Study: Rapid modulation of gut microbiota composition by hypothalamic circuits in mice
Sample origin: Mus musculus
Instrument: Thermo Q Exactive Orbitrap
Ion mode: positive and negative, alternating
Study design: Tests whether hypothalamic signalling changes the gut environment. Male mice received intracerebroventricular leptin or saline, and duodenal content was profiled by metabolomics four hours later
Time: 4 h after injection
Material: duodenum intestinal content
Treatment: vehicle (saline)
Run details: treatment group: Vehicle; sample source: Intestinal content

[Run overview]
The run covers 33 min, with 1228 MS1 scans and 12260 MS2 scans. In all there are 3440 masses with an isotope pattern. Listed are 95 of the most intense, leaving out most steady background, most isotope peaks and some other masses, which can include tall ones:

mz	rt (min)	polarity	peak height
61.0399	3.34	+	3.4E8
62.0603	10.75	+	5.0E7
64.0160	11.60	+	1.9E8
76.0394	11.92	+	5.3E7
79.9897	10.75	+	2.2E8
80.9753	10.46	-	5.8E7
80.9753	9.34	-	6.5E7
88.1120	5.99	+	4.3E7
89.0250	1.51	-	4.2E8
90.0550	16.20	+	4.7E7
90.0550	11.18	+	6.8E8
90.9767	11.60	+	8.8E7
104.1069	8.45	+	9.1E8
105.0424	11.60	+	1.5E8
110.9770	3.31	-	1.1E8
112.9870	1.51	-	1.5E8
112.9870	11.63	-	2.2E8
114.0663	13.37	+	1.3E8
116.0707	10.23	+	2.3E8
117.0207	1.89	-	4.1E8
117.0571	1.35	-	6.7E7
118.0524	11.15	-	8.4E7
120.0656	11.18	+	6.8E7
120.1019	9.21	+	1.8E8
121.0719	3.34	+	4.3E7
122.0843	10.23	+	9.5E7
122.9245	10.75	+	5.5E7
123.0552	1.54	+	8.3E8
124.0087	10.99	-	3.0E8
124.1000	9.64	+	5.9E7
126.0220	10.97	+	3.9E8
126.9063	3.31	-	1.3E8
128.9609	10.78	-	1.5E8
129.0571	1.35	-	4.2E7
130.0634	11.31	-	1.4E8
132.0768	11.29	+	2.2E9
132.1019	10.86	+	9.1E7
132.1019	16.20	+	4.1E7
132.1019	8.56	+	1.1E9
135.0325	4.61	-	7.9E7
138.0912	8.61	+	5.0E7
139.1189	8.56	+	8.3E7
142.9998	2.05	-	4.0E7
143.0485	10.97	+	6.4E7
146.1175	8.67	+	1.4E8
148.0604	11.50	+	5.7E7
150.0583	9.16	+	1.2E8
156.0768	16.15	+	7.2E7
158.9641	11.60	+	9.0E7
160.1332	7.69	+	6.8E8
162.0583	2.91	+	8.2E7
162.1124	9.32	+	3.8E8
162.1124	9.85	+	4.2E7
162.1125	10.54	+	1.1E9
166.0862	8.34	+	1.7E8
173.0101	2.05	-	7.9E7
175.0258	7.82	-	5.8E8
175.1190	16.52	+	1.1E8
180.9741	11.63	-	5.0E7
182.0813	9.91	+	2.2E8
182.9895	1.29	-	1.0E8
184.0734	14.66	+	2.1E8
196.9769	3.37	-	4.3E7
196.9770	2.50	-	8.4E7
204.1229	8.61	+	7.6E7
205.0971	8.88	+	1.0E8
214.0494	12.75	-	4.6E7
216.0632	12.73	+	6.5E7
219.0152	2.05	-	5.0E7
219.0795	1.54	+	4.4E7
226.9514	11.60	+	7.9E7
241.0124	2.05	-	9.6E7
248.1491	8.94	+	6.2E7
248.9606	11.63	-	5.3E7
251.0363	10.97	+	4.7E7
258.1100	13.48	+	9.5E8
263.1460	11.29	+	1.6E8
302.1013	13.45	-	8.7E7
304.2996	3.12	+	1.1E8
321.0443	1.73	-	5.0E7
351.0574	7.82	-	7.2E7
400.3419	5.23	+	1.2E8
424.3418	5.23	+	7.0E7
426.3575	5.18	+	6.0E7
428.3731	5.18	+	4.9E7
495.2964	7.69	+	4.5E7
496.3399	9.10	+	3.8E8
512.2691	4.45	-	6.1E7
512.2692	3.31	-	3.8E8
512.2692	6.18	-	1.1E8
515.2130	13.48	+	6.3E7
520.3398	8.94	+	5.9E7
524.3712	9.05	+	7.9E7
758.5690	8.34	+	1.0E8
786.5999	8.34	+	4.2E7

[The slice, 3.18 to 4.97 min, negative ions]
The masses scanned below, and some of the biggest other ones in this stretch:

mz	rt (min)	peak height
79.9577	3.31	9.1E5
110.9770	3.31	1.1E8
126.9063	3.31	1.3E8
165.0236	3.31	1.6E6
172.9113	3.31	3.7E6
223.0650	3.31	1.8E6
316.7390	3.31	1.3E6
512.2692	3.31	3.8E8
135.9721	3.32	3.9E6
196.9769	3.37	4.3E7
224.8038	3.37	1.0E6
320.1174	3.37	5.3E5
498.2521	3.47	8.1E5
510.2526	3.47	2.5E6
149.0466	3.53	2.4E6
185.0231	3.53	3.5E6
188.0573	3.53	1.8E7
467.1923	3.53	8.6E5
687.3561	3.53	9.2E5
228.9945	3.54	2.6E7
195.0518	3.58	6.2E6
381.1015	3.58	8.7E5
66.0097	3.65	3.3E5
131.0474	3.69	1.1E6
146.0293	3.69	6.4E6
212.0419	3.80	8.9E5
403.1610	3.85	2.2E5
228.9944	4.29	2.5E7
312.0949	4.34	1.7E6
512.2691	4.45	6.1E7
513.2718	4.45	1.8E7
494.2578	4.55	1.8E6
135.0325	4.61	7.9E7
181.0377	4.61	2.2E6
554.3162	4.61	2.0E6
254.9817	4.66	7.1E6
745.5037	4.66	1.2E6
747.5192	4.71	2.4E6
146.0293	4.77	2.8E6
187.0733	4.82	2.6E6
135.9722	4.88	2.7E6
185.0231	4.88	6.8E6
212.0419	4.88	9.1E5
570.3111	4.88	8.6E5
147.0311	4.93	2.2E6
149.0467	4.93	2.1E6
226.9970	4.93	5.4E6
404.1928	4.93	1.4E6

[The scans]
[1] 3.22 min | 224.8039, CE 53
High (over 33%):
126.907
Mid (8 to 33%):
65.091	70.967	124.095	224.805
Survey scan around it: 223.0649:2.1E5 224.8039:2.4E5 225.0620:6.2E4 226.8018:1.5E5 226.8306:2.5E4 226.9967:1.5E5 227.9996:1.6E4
Reads as inorganic or metal-containing ion.

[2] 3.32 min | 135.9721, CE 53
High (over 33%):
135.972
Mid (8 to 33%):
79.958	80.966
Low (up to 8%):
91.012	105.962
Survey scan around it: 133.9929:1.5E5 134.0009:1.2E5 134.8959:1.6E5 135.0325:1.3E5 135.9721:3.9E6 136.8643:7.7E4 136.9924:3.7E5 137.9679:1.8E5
Reads as inorganic or metal-containing ion. This scan alone may not settle the call.

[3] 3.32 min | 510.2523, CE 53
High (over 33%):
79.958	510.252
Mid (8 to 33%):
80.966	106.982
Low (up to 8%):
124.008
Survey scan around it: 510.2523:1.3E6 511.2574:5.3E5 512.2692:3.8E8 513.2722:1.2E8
Best ion formula, uncertain: C26H40NO7S-. Likely class: Steroids and steroid derivatives.
Peaks:
  510.252 C26H40NO7S- precursor
  80.966 HO3S-

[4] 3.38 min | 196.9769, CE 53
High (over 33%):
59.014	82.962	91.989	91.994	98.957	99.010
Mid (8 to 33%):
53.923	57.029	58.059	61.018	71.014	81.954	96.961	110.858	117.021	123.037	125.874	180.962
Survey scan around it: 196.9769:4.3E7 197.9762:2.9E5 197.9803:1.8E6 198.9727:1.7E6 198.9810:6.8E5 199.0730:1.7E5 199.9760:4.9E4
Neutral losses: SO3 to 117.021. Low-mass fragments fit 71.014 C3H3O2-, 59.014 C2H3O2-. Formula: undetermined. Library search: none.

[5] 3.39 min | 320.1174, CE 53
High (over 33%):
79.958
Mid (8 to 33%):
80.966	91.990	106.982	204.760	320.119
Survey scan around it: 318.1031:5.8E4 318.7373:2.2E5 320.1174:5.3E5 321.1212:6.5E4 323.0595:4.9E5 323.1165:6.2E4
Ranked ion formulas (unconfirmed): C13H22NO6S-, score 0.63. Top candidate: [M-H]- of C13H23NO6S. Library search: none.

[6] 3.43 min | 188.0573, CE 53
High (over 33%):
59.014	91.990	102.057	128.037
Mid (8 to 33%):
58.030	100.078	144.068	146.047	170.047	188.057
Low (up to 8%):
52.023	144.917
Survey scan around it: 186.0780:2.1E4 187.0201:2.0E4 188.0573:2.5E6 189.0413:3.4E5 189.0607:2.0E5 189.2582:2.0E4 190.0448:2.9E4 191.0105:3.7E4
Neutral losses: H2O to 170.047, C2H4O2 to 128.037, C3H2O3 to 102.057, C5H7NO3 to 59.014. Low-mass fragments fit 146.047 C6H4N5-, 59.014 C2H3O2-, 58.030 C2H4NO-. Formula: undetermined. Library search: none.

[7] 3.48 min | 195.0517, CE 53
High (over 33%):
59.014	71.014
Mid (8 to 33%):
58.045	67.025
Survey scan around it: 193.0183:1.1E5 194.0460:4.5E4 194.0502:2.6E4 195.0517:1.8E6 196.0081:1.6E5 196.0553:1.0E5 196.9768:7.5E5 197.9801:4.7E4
Best ion formula, uncertain: C6H11O7-. This scan alone may not settle the call.
Peaks:
  71.014 C3H3O2-
  59.014 C2H3O2-

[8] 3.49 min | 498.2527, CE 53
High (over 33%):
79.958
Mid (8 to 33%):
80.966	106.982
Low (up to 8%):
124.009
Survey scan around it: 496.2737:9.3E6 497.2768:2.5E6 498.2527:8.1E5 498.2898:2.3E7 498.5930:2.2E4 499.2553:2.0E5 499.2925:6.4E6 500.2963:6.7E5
C25H40NO7S-; most likely C25H41NO7S as [M-H]-. No structure assigned. The spectrum may be mixed.
Peaks:
  80.966 HO3S-
Chance of each structure for C25H41NO7S [M-H]-:
  0.12 CC(CC(=O)NCCS(=O)(=O)O)C1CCC2C3C(=O)CC4CC(O)CCC4(C)C3CC(O)C12C (in silico)
  0.88 something else

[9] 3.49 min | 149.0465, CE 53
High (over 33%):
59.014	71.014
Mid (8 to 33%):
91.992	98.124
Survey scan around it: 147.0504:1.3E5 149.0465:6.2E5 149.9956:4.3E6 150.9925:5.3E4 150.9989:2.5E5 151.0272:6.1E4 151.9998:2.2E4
Best ion formula, uncertain: C5H9O5-.
Peaks:
  71.014 C3H3O2-
  59.014 C2H3O2-

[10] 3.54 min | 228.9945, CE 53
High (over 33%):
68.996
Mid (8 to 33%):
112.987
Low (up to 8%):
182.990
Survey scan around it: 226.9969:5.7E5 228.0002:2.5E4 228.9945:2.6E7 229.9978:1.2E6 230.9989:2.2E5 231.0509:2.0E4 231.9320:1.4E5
Best ion formula, uncertain: C4H3F6O4-.
Peaks:
  182.990 C3HF6O2-
  68.996 CF3-

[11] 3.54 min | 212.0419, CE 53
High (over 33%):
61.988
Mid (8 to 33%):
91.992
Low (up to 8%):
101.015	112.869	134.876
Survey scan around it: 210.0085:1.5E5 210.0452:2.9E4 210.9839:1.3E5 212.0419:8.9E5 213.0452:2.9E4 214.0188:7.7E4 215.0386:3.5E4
Formula: undetermined. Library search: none.

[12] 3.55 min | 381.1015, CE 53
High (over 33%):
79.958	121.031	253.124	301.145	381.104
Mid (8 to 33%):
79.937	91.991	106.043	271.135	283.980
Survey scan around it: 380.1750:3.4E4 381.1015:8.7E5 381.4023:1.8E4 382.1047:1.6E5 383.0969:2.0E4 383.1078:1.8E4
Tentatively Enterodiol sulfate, O=S(=O)(O)Oc1cccc(CC(CO)C(CO)Cc2cccc(O)c2)c1 (C18H22O7S, [M-H]-). Likely class: Dibenzylbutane lignans.
Peaks:
  381.104 C18H21O7S- precursor
  301.145 C18H21O4-
  271.135 C17H19O3-
  253.124 C17H17O2-
  106.043 C7H6O-•
Chance of each structure for C18H22O7S [M-H]-:
  0.52 Enterodiol sulfate, O=S(=O)(O)Oc1cccc(CC(CO)C(CO)Cc2cccc(O)c2)c1
  0.48 something else

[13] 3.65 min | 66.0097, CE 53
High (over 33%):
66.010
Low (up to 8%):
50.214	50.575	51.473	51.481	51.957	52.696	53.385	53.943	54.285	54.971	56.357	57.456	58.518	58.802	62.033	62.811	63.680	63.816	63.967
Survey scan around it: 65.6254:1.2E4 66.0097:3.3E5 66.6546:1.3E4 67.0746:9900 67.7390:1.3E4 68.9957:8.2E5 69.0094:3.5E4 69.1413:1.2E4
Reads as inorganic or metal-containing ion.

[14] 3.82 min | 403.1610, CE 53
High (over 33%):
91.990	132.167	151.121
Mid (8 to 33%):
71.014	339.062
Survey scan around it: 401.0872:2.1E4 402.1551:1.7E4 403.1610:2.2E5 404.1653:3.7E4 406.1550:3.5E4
Best ion formula, uncertain: C18H27O10-.
Peaks:
  71.014 C3H3O2-

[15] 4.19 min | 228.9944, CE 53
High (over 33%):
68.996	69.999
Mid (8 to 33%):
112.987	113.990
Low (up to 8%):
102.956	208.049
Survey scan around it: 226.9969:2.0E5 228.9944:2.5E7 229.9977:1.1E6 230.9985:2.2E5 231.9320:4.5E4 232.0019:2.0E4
Ion formula C4H3F6O4-; adduct and structure open. This scan alone may not settle the call.
Peaks:
  68.996 CF3-

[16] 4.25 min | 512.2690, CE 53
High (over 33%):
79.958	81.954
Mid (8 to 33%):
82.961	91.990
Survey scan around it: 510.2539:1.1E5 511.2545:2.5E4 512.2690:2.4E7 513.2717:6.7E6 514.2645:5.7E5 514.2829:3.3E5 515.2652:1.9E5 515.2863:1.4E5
C26H42NO7S-; most likely C26H43NO7S as [M-H]-. No structure assigned. Likely class: Steroids and steroid derivatives. This scan alone may not settle the call.
Chance of each structure for C26H43NO7S [M-H]-:
  0.12 CC(C=CC(=O)NCCS(=O)(=O)O)C1CCC2C3C(O)C(O)C4CC(O)CCC4(C)C3CCC12C
  0.03 CC(CCC(=O)NCCS(=O)(=O)O)C1CCC2C3C(O)C=C4CC(O)CCC4(C)C3CC(O)C12C (in silico)
  0.85 something else

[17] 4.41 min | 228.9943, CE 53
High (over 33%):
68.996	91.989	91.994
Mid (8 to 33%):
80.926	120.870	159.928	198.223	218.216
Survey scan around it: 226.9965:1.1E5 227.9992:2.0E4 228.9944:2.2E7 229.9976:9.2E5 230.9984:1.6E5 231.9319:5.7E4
Best ion formula, uncertain: C4H3F6O4-. Some main peaks are unassigned, so the spectrum may be mixed.

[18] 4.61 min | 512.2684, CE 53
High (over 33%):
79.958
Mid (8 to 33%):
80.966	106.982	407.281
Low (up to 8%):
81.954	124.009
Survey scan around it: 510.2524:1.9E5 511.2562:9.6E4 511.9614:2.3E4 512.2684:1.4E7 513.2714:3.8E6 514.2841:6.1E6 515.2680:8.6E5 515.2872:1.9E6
Best ion formula, uncertain: C26H42NO7S-. Likely class: Steroids and steroid derivatives.
Peaks:
  407.281 C24H39O5-
  80.966 HO3S-
Chance of each structure for C26H43NO7S [M-H]-:
  0.13 CC(CCC(=O)O)C1CCC2C3C(O)CC4CC(OC(=O)NS(C)=O)CCC4(C)C3CC(O)C12C (in silico)
  0.87 something else

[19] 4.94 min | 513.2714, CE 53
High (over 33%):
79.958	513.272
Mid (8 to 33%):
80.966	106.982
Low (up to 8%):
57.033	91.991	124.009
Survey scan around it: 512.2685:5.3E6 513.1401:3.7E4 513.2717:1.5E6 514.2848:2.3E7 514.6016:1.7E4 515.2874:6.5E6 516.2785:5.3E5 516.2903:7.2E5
C26H42NO7S-; most likely C26H43NO7S as [M-H]-. No structure assigned. Likely class: Steroids and steroid derivatives. The selected precursor is its M+1 isotope peak.

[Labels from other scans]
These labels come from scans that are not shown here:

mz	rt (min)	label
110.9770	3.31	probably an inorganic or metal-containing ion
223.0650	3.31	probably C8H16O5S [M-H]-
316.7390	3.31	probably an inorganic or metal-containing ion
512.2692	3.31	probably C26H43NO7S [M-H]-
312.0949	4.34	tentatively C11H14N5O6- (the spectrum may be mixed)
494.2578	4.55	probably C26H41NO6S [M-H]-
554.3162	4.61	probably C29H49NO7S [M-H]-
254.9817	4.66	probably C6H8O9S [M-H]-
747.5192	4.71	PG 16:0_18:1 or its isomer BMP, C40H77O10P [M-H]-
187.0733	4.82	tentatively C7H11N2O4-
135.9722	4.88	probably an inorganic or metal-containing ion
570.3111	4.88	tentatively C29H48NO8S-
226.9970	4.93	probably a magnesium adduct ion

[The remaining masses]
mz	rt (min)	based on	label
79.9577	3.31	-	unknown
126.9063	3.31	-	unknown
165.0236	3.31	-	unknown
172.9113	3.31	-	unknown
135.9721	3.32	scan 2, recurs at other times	probably an inorganic or metal-containing ion (perhaps background, or a peak's tail)
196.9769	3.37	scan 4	unknown
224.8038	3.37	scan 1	probably an inorganic or metal-containing ion
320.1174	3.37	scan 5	unknown
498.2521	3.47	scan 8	probably C25H41NO7S [M-H]- (the spectrum may be mixed)
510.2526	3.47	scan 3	tentatively C26H40NO7S-
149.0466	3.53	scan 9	tentatively C5H9O5-
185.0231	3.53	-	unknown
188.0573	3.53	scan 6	unknown
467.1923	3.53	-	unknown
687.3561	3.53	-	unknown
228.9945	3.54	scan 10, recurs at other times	tentatively C4H3F6O4- (perhaps background, or a peak's tail)
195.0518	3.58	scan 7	tentatively C6H11O7-
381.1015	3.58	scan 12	tentatively Enterodiol sulfate, C18H22O7S [M-H]-
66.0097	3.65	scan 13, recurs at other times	probably an inorganic or metal-containing ion (perhaps background, or a peak's tail)
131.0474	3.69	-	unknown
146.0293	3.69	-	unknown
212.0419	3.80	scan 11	unknown
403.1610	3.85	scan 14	tentatively C18H27O10-
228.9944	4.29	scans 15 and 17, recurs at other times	probably C4H3F6O4- (perhaps background, or a peak's tail)
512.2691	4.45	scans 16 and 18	probably C26H43NO7S [M-H]-
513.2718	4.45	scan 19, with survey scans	probably an isotope peak of 512.2691
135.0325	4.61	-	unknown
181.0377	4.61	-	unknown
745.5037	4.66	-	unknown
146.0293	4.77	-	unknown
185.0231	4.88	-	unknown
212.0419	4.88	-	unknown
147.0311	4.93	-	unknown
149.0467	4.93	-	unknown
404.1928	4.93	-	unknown